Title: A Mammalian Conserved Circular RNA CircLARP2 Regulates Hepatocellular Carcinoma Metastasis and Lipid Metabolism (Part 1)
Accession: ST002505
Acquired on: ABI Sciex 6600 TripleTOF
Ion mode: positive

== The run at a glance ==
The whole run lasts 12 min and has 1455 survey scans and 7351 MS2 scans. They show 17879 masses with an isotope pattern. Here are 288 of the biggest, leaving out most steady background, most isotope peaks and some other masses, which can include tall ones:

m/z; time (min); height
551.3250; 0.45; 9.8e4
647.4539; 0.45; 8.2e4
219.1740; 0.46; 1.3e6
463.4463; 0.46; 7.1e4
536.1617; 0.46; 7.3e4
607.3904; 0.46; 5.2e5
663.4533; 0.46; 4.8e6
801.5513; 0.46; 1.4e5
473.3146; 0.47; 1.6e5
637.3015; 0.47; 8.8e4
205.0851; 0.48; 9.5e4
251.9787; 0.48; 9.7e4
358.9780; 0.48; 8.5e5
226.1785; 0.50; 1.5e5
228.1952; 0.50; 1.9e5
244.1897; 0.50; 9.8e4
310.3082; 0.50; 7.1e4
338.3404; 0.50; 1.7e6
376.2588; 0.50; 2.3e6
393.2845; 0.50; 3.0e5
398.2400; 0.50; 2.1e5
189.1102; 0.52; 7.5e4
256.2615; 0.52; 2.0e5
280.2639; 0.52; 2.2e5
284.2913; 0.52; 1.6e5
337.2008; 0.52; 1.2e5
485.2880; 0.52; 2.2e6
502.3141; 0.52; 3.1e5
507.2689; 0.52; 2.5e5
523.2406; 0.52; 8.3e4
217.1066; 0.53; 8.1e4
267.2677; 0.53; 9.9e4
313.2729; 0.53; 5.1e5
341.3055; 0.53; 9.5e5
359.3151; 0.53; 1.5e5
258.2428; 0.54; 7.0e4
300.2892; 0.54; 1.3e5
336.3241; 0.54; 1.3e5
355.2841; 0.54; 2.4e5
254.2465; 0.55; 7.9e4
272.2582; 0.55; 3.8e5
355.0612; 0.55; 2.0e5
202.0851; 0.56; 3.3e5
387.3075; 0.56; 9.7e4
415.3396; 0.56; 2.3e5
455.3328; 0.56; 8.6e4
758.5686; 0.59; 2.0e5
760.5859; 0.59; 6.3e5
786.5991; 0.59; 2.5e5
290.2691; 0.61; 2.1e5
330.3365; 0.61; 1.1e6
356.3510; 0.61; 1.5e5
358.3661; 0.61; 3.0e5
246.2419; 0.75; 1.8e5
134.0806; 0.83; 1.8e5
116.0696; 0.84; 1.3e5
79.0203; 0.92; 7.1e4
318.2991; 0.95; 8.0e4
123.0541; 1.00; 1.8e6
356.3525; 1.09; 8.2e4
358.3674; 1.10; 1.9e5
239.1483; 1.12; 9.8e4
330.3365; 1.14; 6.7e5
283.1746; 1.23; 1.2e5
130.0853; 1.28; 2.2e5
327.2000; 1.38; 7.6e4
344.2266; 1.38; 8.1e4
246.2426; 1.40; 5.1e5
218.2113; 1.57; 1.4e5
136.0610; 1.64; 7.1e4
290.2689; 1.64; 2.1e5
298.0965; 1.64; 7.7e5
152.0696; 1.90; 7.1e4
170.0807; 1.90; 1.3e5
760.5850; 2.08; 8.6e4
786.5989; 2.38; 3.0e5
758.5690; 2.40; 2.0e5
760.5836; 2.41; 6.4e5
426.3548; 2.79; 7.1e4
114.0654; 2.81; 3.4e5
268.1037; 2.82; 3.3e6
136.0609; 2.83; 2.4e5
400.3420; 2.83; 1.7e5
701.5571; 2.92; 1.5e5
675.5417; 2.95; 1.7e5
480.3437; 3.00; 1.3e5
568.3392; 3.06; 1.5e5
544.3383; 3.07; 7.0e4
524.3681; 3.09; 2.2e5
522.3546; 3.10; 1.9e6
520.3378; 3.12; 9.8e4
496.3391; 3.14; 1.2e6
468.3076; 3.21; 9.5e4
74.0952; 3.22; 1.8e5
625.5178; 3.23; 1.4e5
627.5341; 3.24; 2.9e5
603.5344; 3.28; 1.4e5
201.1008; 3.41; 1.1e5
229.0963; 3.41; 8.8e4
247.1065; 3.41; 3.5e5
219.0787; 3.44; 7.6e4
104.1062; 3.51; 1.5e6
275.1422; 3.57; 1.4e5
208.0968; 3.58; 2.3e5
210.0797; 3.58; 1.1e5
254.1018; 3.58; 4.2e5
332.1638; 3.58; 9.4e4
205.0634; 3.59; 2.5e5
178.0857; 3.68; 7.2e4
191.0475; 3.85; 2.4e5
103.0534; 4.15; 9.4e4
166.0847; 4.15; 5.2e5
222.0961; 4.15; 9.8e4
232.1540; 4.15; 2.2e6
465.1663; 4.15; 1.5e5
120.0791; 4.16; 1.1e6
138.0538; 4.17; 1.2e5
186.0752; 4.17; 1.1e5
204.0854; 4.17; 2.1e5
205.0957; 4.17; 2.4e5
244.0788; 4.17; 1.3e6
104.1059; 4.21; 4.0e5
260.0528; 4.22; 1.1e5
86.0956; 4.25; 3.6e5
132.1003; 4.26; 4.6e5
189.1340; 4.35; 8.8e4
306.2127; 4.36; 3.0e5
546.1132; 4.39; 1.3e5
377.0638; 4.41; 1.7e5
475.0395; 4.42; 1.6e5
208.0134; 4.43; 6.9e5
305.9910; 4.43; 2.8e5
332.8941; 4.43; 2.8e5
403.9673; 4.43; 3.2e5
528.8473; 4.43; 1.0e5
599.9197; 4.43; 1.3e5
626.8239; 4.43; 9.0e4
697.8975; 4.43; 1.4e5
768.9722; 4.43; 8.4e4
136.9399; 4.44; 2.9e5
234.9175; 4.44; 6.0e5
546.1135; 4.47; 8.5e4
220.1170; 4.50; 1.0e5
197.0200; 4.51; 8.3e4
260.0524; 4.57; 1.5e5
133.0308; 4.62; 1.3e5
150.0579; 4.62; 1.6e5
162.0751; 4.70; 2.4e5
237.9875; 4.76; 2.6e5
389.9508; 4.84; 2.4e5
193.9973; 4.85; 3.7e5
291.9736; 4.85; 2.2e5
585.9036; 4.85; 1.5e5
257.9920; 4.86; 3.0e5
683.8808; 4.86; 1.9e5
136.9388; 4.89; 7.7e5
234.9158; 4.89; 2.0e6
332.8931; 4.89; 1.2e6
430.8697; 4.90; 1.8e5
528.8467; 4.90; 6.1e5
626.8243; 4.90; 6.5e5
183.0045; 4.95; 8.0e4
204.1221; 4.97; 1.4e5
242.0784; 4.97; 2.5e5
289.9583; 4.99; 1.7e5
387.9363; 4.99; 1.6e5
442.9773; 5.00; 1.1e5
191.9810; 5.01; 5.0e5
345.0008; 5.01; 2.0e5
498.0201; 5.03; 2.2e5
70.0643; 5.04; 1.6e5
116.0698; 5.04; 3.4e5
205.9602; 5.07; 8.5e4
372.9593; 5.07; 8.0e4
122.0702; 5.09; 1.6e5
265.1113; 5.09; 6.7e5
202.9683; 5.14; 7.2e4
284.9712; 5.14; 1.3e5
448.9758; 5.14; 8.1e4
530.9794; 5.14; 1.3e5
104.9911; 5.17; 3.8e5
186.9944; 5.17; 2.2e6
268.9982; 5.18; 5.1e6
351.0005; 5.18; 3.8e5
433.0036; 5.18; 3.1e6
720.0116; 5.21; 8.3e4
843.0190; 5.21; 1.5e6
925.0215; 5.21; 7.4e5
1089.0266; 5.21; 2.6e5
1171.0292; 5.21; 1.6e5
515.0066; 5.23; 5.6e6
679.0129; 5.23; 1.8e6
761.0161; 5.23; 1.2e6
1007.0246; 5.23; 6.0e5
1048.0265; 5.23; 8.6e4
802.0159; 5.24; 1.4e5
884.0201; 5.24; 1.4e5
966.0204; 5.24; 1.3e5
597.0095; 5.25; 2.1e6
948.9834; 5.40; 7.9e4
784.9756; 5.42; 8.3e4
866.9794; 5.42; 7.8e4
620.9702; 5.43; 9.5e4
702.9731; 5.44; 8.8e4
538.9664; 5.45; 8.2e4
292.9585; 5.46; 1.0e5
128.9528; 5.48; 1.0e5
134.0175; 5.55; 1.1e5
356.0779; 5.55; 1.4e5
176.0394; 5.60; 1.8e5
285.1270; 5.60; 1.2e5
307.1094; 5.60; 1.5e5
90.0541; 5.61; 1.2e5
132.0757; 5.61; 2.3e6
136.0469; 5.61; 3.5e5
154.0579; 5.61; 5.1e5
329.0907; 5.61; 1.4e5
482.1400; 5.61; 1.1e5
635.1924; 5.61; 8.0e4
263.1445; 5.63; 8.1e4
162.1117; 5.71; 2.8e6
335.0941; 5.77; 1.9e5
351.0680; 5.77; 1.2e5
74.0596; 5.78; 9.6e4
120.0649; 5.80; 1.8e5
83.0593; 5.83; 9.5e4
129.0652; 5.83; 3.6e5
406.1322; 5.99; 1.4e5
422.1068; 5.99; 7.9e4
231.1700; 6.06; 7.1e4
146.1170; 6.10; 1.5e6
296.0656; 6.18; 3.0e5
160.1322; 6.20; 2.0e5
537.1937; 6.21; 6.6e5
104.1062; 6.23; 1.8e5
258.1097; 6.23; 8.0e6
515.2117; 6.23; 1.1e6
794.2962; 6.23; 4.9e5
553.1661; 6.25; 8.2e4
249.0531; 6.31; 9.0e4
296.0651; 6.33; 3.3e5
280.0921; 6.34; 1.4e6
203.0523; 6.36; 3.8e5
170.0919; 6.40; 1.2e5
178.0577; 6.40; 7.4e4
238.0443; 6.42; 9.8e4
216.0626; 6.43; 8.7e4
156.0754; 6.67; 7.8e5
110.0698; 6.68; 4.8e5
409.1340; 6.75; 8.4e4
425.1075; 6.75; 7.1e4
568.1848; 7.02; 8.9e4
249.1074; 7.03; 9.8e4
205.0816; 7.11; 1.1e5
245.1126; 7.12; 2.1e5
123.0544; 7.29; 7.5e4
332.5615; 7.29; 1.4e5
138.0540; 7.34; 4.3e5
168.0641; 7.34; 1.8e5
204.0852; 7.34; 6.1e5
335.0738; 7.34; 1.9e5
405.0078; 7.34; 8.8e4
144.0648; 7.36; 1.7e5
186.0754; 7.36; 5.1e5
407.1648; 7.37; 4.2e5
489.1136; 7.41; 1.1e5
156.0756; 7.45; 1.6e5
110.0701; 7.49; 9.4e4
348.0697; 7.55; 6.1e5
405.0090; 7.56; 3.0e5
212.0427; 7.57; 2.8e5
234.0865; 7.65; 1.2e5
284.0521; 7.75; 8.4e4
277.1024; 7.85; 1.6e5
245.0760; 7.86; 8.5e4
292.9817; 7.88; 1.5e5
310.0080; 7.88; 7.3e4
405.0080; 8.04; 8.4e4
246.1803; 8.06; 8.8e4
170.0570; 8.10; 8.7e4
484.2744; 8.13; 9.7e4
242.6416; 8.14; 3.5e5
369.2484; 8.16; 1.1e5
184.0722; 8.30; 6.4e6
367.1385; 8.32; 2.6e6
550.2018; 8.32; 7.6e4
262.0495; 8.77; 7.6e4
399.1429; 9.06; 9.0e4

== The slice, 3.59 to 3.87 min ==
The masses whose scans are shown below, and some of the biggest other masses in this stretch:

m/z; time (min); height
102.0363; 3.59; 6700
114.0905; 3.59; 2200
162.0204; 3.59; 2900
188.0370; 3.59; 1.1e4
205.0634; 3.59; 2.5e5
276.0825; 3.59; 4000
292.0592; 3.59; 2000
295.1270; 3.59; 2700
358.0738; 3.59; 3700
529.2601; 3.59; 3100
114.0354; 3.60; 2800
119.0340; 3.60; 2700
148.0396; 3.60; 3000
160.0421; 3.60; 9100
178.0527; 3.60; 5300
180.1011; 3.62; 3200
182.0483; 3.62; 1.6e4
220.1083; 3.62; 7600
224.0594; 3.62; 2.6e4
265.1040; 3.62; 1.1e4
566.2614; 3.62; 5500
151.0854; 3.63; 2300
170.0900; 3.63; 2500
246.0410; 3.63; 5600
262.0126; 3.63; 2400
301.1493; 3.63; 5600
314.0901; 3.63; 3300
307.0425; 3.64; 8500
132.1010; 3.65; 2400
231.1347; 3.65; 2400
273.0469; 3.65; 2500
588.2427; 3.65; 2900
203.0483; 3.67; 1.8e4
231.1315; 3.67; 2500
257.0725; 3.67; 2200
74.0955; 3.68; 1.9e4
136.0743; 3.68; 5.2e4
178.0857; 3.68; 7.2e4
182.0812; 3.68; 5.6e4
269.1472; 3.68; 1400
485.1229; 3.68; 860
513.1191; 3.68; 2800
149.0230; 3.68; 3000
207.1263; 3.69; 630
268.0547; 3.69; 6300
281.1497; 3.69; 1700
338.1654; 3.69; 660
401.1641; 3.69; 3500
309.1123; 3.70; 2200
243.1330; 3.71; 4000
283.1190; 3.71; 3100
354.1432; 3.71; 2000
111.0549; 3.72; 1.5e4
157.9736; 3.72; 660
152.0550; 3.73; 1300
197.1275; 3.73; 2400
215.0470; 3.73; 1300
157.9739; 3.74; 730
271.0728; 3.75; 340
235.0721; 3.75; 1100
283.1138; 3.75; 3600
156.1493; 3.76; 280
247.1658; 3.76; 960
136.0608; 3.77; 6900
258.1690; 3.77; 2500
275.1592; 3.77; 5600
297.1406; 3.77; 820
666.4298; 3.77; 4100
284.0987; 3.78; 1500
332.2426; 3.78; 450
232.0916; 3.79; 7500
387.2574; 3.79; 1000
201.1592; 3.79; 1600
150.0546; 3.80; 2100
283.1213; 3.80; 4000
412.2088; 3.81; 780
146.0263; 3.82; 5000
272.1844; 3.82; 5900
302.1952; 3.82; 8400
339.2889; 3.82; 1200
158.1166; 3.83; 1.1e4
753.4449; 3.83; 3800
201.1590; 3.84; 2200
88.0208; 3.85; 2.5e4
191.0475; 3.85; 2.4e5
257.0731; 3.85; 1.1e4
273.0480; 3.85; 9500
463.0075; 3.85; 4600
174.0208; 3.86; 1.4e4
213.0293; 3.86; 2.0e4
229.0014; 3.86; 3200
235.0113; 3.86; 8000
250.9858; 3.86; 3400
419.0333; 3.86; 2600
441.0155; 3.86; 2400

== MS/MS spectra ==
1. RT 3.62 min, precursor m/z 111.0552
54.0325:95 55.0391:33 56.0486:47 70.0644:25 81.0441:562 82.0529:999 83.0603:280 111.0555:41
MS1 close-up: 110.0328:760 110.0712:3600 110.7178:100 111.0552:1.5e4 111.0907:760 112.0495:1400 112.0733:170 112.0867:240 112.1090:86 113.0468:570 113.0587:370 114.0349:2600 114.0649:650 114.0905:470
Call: C5H7N2O+; most likely C5H6N2O as [M+H]+. No structure assigned. (p = 1.00).
Peak assignments:
  111.0555 = precursor
  83.0603 = C4H7N2+ (loss of CO)
  81.0441 = C4H5N2+ (loss of CH2O)
  56.0486 = C3H6N+ (loss of C2HNO)
  54.0325 = C3H4N+ (loss of C2H3NO)
Possible structures for C5H6N2O [M+H]+ (probability):
  0.49 Imidazole-4-acetaldehyde, O=CCc1c[nH]cn1
  0.51 other

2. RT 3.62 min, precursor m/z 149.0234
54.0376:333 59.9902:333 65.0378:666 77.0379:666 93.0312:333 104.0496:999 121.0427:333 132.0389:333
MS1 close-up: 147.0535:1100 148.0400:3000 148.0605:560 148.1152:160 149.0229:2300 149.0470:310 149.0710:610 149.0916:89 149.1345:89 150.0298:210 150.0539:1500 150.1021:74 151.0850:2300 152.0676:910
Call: Tentative composition C8H5O3+. Some main peaks are unassigned, so the spectrum may be mixed.

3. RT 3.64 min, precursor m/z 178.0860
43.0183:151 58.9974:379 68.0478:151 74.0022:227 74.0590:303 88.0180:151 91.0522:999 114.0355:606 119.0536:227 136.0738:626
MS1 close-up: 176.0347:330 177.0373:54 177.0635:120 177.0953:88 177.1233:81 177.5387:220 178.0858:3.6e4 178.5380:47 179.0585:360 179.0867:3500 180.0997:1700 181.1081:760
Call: Composition C10H12NO2+; not identified further. A better scan would help confirm this. Some main peaks are unassigned, so the spectrum may be mixed.

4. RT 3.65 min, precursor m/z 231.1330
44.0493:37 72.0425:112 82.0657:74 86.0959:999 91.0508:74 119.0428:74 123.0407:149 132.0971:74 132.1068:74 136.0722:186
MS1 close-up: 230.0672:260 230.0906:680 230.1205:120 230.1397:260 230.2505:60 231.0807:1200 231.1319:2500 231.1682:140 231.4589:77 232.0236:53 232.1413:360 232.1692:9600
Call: Tentative composition C10H19N2O4+. The call may need more than this one scan. (p = 0.64).
Peak assignments:
  123.0407 = C2H7N2O4+
  91.0508 = C2H7N2O2+
  86.0959 = C5H12N+
  82.0657 = C5H8N+

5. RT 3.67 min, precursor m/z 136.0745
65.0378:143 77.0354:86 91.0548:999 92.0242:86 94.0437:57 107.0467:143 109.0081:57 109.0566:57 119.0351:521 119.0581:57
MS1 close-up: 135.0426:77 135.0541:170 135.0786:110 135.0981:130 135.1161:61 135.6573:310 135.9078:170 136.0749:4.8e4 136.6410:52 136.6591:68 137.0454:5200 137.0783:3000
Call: Composition C8H10NO+; not identified further. (p = 0.98). Class: Phenols. A better scan would help confirm this.
Peak assignments:
  91.0548 = C7H7+ (loss of CH3NO)
  65.0378 = C5H5+ (loss of C3H5NO)

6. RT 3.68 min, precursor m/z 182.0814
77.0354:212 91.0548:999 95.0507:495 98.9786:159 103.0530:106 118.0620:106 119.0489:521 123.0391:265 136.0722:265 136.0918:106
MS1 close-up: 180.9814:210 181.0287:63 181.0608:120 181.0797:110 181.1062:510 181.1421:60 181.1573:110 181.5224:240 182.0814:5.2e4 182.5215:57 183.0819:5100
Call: Composition C9H12NO3+; not identified further. (p = 0.98). Class: Carboxylic acids and derivatives. A better scan would help confirm this.
Peak assignments:
  119.0489 = C8H7O+ (loss of CH5NO2)
  103.0530 = C8H7+ (loss of CH5NO3)
  91.0548 = C7H7+ (loss of C2H5NO3)

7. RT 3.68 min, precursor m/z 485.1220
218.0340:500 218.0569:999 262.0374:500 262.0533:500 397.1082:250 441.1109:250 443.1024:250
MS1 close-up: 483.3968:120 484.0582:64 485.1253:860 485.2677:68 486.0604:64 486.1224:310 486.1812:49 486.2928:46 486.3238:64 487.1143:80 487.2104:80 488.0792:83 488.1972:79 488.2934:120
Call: Tentative formulas, best first: C20H25N2O10S+, score 0.10. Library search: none.

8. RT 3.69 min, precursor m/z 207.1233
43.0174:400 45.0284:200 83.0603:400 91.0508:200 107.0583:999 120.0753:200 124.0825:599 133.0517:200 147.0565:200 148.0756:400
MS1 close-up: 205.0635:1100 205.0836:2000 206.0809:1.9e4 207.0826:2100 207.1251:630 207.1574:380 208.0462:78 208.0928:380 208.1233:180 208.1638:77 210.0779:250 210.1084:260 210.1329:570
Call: Tentative composition C10H15N4O+. The call may need more than this one scan. Some main peaks are unassigned, so the spectrum may be mixed. The spectrum may be mixed.

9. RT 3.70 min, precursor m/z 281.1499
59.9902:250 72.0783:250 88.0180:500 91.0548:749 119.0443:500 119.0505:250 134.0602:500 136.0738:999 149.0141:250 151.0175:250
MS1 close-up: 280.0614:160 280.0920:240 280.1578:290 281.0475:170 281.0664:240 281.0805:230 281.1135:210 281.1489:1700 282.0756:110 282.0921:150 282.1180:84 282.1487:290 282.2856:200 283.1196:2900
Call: Composition C14H21N2O4+; not identified further. (p = 0.92).
Peak assignments:
  134.0602 = C8H8NO+
  119.0443 = C3H7N2O3+
  91.0548 = C7H7+
Possible structures for C14H20N2O4 [M+H]+ (probability):
  0.11 Tyrosyl-Valine, CC(C)C(NC(=O)C(N)Cc1ccc(O)cc1)C(=O)O
  0.89 other

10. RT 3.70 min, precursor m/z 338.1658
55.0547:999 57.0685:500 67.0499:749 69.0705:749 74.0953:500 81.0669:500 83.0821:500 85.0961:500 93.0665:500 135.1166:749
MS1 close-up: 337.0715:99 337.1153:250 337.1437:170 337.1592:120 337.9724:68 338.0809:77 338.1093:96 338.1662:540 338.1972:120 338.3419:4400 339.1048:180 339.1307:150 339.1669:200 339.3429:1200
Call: Small ions: 135.1166 C10H15+, 74.0953 C4H12N+, 69.0705 C5H9+, 57.0685 C4H9+, 55.0547 C4H7+. Formula: undetermined. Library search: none. The spectrum may be mixed.

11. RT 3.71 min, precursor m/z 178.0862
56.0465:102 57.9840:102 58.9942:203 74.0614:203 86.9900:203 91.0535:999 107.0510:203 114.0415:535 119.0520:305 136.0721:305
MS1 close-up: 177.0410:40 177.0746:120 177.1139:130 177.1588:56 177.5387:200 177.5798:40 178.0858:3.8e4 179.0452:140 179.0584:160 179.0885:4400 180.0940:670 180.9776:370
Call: Tentative composition C10H12NO2+. Some main peaks are unassigned, so the spectrum may be mixed.

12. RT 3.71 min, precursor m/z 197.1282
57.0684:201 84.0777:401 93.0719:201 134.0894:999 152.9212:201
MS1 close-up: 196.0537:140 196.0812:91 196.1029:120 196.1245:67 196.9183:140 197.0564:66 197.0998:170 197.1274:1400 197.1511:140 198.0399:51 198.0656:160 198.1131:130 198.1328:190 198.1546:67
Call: Composition C10H17N2O2+; not identified further. A better scan would help confirm this. Some main peaks are unassigned, so the spectrum may be mixed.

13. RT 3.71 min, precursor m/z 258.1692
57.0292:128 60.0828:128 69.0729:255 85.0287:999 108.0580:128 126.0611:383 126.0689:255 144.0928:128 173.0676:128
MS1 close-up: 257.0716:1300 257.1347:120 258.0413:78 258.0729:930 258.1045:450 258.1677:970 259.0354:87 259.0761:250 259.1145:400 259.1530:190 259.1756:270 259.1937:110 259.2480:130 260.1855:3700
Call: Tentative composition C13H24NO4+. A better scan would help confirm this. (p = 0.69) The spectrum may be mixed.
Peak assignments:
  85.0287 = C4H5O2+

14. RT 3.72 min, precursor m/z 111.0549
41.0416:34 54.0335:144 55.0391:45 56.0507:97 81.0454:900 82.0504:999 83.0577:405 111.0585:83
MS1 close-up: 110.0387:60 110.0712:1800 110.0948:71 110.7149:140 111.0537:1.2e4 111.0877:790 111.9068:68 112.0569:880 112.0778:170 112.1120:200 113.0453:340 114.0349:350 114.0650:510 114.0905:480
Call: Composition C5H7N2O+; not identified further. A better scan would help confirm this.

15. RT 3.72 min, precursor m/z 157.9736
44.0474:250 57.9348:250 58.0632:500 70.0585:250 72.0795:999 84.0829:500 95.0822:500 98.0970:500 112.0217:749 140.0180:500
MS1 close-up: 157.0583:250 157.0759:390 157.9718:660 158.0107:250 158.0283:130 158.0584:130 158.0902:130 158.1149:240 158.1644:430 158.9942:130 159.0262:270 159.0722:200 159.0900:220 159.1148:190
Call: Formula: undetermined. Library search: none. The spectrum may be mixed.

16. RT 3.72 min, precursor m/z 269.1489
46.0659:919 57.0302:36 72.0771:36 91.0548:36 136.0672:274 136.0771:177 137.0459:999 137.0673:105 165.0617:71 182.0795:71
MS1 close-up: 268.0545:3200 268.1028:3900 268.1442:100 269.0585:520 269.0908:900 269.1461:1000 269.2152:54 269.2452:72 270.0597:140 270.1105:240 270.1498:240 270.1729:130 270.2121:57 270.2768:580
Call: Small ions: 46.0659 C2H8N+. Formula: undetermined. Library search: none. The spectrum may be mixed.

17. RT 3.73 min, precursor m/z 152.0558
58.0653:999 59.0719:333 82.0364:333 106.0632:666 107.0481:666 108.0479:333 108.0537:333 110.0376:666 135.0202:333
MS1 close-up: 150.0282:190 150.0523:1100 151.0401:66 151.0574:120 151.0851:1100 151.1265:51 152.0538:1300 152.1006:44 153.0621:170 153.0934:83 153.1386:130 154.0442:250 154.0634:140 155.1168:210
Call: Composition C5H6N5O+; not identified further. A better scan would help confirm this. Some main peaks are unassigned, so the spectrum may be mixed.

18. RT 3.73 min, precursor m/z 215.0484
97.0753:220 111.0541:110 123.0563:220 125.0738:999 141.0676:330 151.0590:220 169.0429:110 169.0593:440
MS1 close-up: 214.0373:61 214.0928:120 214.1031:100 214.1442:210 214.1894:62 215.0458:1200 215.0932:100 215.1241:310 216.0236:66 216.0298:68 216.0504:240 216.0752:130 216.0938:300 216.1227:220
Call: Tentative composition C8H11N2O3S+. Some main peaks are unassigned, so the spectrum may be mixed.

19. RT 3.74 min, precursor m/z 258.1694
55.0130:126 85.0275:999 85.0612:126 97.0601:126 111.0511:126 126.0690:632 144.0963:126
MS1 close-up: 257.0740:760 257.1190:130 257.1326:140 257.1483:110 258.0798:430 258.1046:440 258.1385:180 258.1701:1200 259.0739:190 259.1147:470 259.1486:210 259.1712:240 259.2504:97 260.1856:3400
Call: Tentative composition C13H24NO4+. The spectrum may be mixed.

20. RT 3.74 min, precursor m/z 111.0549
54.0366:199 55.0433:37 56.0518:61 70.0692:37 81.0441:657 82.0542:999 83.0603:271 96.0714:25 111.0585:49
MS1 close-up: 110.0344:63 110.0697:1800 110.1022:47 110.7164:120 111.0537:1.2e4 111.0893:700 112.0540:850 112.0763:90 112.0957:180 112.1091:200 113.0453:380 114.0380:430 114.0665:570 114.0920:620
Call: Composition C5H7N2O+; not identified further. A better scan would help confirm this. Some main peaks are unassigned, so the spectrum may be mixed.

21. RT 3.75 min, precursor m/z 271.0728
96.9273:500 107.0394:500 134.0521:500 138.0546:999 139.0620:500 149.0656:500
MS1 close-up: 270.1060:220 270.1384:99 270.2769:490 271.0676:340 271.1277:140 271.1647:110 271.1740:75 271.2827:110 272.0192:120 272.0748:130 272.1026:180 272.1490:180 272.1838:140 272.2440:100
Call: C11H15N2O4S+; most likely C11H14N2O4S as [M+H]+. No structure assigned. A better scan would help confirm this. (p = 0.79).
Peak assignments:
  138.0546 = C7H8NO2+
Possible structures for C11H14N2O4S [M+H]+ (probability):
  0.44 Cc1ncc(CO)c(C2NC(C(=O)O)CS2)c1O
  0.05 Cc1ncc(CO)c(C=NC(CS)C(=O)O)c1O (in silico)
  0.51 other

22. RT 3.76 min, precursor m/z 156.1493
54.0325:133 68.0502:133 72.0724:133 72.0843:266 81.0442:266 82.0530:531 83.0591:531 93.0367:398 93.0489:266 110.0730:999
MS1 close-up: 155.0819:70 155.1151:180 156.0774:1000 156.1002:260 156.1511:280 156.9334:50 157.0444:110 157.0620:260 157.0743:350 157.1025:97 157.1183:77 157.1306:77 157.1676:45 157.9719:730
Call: Tentative composition C8H18N3+. Some main peaks are unassigned, so the spectrum may be mixed. The spectrum may be mixed.

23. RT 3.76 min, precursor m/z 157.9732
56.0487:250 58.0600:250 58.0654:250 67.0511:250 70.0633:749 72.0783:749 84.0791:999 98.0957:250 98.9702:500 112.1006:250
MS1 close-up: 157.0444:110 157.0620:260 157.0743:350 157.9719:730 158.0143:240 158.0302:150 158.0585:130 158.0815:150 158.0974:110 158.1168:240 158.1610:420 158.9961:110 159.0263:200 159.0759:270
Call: Formula: undetermined. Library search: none. The spectrum may be mixed.

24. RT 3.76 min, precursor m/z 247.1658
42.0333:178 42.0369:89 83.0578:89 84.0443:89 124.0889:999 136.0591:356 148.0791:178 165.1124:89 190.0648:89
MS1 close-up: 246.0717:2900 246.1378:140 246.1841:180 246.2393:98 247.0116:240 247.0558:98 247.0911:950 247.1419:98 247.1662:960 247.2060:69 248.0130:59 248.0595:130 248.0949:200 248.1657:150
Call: Possibly a dimer of the ion at 124.0889. Small ions: 84.0443 C4H6NO+, 42.0333 C2H4N+. Tentative formulas, best first: C11H23N2O4+, score 0.19. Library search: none. The spectrum may be mixed.

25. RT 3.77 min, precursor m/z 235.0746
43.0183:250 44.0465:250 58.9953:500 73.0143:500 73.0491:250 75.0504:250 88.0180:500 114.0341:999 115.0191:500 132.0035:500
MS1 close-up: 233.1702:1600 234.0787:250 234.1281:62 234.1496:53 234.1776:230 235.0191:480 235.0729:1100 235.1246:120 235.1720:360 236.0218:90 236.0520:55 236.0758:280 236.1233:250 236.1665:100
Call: Small ions: 43.0183 C2H3O+. Formula: undetermined. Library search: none. The spectrum may be mixed.

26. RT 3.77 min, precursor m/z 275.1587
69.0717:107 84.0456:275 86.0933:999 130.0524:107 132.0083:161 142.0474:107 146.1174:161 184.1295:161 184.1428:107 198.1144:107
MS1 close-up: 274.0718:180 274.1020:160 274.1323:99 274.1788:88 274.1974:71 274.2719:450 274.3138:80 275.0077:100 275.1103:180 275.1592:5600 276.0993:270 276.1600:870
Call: Tentative composition C12H23N2O5+. Some main peaks are unassigned, so the spectrum may be mixed.

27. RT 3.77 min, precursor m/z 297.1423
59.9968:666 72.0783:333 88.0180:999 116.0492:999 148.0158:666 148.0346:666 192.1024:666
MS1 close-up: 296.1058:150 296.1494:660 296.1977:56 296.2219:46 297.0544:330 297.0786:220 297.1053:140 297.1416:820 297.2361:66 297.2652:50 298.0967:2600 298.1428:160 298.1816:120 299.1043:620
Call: C12H22N2NaO5+; most likely C12H22N2O5 as [M+Na]+. No structure assigned. This ion alone may not settle the call. (p = 0.82) The spectrum may be mixed.
Peak assignments:
  192.1024 = C11H14NO2+
  116.0492 = C8H6N+

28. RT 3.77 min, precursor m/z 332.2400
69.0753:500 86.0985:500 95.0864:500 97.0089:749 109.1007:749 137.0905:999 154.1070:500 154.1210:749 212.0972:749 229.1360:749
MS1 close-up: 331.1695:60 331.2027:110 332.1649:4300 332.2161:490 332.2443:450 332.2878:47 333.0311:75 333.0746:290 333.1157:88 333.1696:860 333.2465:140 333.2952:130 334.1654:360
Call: Small ions: 95.0864 C7H11+. Formula: undetermined. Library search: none.

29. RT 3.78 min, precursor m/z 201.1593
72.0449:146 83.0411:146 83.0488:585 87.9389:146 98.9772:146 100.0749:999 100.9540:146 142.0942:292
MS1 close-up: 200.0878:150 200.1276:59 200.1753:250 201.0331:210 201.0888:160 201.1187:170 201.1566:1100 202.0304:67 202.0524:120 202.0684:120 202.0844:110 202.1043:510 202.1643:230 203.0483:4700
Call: Tentative composition C10H21N2O2+. (p = 0.67).
Peak assignments:
  100.0749 = C5H10NO+
  83.0488 = C5H7O+
  72.0449 = C3H6NO+

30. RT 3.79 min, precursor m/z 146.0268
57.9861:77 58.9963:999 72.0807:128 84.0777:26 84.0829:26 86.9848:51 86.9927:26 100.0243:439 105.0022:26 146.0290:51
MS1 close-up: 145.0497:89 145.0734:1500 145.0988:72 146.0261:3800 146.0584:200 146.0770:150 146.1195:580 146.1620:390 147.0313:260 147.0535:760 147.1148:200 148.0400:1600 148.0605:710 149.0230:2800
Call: Composition C5H8NO2S+; not identified further. (p = 0.98). Class: Carboxylic acids and derivatives. A better scan would help confirm this.
Peak assignments:
  58.9963 = C2H3S+ (loss of C3H5NO2)

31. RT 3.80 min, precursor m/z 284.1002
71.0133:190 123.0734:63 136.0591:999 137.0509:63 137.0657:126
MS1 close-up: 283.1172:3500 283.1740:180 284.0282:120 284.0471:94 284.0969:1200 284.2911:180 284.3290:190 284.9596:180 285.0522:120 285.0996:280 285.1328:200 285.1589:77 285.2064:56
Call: C10H14N5O5+; most likely C10H13N5O5 as [M+H]+. No structure assigned. (p = 0.96).
Peak assignments:
  71.0133 = C3H3O2+

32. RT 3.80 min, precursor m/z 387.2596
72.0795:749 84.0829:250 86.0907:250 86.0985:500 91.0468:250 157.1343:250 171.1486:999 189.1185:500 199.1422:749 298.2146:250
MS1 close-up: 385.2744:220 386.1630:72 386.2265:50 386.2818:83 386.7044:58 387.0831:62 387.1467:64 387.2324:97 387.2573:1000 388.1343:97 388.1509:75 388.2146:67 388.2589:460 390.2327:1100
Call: C18H35N4O5+; most likely C18H34N4O5 as [M+H]+. No structure assigned. (p = 0.96).
Peak assignments:
  199.1422 = C10H19N2O2+
  171.1486 = C9H19N2O+
  157.1343 = C8H17N2O+
  72.0795 = C4H10N+
Possible structures for C18H34N4O5 [M+H]+ (probability):
  0.14 CC(NC(=O)C(NC(=O)C(NC(=O)C(N)C(C)C)C(C)C)C(C)C)C(=O)O (in silico)
  0.86 other

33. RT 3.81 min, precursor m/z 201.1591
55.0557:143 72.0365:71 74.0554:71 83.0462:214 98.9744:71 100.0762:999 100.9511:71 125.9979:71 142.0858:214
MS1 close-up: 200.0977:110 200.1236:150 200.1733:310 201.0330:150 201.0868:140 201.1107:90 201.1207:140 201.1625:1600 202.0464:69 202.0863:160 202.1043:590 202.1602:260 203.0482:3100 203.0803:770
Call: Tentative composition C10H21N2O2+. The call may need more than this one scan. (p = 0.61).
Peak assignments:
  142.0858 = C7H12NO2+ (loss of C3H9N)
  100.0762 = C5H10NO+

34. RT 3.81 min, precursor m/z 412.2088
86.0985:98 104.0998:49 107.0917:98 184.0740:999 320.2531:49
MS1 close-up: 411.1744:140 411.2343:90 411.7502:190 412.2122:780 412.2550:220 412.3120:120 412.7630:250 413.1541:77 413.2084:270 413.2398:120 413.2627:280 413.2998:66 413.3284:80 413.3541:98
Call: A weak lead: LPC 9:1;O, C17H34NO8P, [M+H]+. A better scan would help confirm this. (p = 0.71) The spectrum may be mixed.

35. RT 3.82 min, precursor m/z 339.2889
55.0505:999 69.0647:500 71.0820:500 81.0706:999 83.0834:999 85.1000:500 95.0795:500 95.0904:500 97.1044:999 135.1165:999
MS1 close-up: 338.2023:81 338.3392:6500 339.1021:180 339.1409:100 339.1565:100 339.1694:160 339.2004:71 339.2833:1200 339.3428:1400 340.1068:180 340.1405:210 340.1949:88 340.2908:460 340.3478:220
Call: Composition C21H39O3+; not identified further. May be an in-source fragment. Some main peaks are unassigned, so the spectrum may be mixed.

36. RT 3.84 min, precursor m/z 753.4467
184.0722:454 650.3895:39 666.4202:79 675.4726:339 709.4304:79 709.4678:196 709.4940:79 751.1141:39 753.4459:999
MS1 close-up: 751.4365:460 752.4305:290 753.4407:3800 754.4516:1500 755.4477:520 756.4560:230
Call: Tentative formulas, best first: C37H70O13P+, score 0.20. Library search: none.

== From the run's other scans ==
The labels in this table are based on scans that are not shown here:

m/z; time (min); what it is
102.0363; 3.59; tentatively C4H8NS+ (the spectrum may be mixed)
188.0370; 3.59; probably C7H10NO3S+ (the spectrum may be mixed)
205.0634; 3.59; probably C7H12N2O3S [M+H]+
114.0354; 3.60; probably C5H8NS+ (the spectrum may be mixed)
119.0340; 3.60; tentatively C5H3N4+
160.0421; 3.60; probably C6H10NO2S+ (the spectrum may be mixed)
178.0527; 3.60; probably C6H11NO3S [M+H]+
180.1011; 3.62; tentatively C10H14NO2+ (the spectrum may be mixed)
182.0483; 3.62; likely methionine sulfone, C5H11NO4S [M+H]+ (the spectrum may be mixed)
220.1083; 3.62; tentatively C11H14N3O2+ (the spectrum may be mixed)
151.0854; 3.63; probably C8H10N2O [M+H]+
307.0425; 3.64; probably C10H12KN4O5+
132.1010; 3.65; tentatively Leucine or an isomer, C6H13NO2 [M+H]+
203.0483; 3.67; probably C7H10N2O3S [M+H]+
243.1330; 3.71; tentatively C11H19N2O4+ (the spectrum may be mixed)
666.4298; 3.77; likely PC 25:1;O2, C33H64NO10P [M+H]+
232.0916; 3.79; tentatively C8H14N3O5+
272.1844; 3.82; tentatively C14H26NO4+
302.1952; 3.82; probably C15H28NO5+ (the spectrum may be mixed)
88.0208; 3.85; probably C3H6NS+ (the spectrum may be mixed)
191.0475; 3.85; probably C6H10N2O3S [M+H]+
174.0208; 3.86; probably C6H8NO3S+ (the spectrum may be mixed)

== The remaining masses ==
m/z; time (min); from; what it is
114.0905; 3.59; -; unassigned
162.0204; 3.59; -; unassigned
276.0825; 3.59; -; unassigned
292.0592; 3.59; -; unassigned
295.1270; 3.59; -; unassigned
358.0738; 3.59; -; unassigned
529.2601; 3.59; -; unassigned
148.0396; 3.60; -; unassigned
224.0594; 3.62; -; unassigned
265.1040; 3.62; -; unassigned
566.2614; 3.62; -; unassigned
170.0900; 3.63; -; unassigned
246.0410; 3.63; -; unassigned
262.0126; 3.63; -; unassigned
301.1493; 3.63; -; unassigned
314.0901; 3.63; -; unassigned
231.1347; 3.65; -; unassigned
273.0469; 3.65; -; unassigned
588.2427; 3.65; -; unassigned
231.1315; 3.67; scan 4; tentatively C10H19N2O4+
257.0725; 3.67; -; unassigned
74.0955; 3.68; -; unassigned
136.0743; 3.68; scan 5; probably C8H10NO+
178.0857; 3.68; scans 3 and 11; probably C10H12NO2+ (the spectrum may be mixed)
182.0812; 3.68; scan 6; probably C9H12NO3+
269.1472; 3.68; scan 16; unassigned
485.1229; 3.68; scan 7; unassigned
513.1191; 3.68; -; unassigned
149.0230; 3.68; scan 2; tentatively C8H5O3+ (the spectrum may be mixed)
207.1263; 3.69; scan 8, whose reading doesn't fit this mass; unassigned
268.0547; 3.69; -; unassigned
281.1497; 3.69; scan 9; C14H21N2O4+
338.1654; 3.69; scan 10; unassigned
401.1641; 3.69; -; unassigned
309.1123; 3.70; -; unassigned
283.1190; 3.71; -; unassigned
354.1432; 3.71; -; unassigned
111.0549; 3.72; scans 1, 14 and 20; probably C5H6N2O [M+H]+
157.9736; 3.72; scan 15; unassigned
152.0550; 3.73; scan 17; probably C5H6N5O+ (the spectrum may be mixed)
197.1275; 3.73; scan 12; probably C10H17N2O2+ (the spectrum may be mixed)
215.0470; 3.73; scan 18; tentatively C8H11N2O3S+ (the spectrum may be mixed)
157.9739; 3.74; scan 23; unassigned
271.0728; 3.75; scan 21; probably C11H14N2O4S [M+H]+
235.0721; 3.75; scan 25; unassigned
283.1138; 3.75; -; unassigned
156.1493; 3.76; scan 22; tentatively C8H18N3+ (the spectrum may be mixed)
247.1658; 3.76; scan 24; unassigned
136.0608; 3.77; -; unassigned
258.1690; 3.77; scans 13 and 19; tentatively C13H24NO4+ (the spectrum may be mixed)
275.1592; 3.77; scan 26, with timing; probably [M+H]+ of the molecule that gives 297.1406 (C12H22N2O5)
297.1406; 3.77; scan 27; probably C12H22N2O5 [M+Na]+ (the spectrum may be mixed)
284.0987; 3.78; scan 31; probably C10H13N5O5 [M+H]+
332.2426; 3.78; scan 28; unassigned
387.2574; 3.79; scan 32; probably C18H34N4O5 [M+H]+
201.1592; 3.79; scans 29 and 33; tentatively C10H21N2O2+
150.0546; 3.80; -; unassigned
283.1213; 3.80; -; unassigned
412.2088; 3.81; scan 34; tentatively LPC 9:1;O, C17H34NO8P [M+H]+ (the spectrum may be mixed)
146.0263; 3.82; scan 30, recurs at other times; probably C5H8NO2S+ (perhaps background, or a peak's tail)
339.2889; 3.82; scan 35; probably C21H39O3+ (the spectrum may be mixed)
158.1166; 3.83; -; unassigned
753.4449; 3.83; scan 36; unassigned
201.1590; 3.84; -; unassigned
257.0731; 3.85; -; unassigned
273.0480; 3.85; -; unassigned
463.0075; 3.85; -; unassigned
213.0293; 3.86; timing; probably [M+Na]+ of the molecule that gives 191.0475 (C6H10N2O3S)
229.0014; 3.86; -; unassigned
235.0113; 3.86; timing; probably [M+2Na-H]+ of the molecule that gives 191.0475 (C6H10N2O3S)
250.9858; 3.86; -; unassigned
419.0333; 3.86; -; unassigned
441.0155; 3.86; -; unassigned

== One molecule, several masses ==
- At 3.77 min, 2 masses probably come from one molecule, C12H22N2O5: 297.1406 [M+Na]+ and 275.1592 [M+H]+.
- At 3.85 min, 3 masses probably come from one molecule, C6H10N2O3S: 191.0475 [M+H]+, 213.0293 [M+Na]+ and 235.0113 [M+2Na-H]+.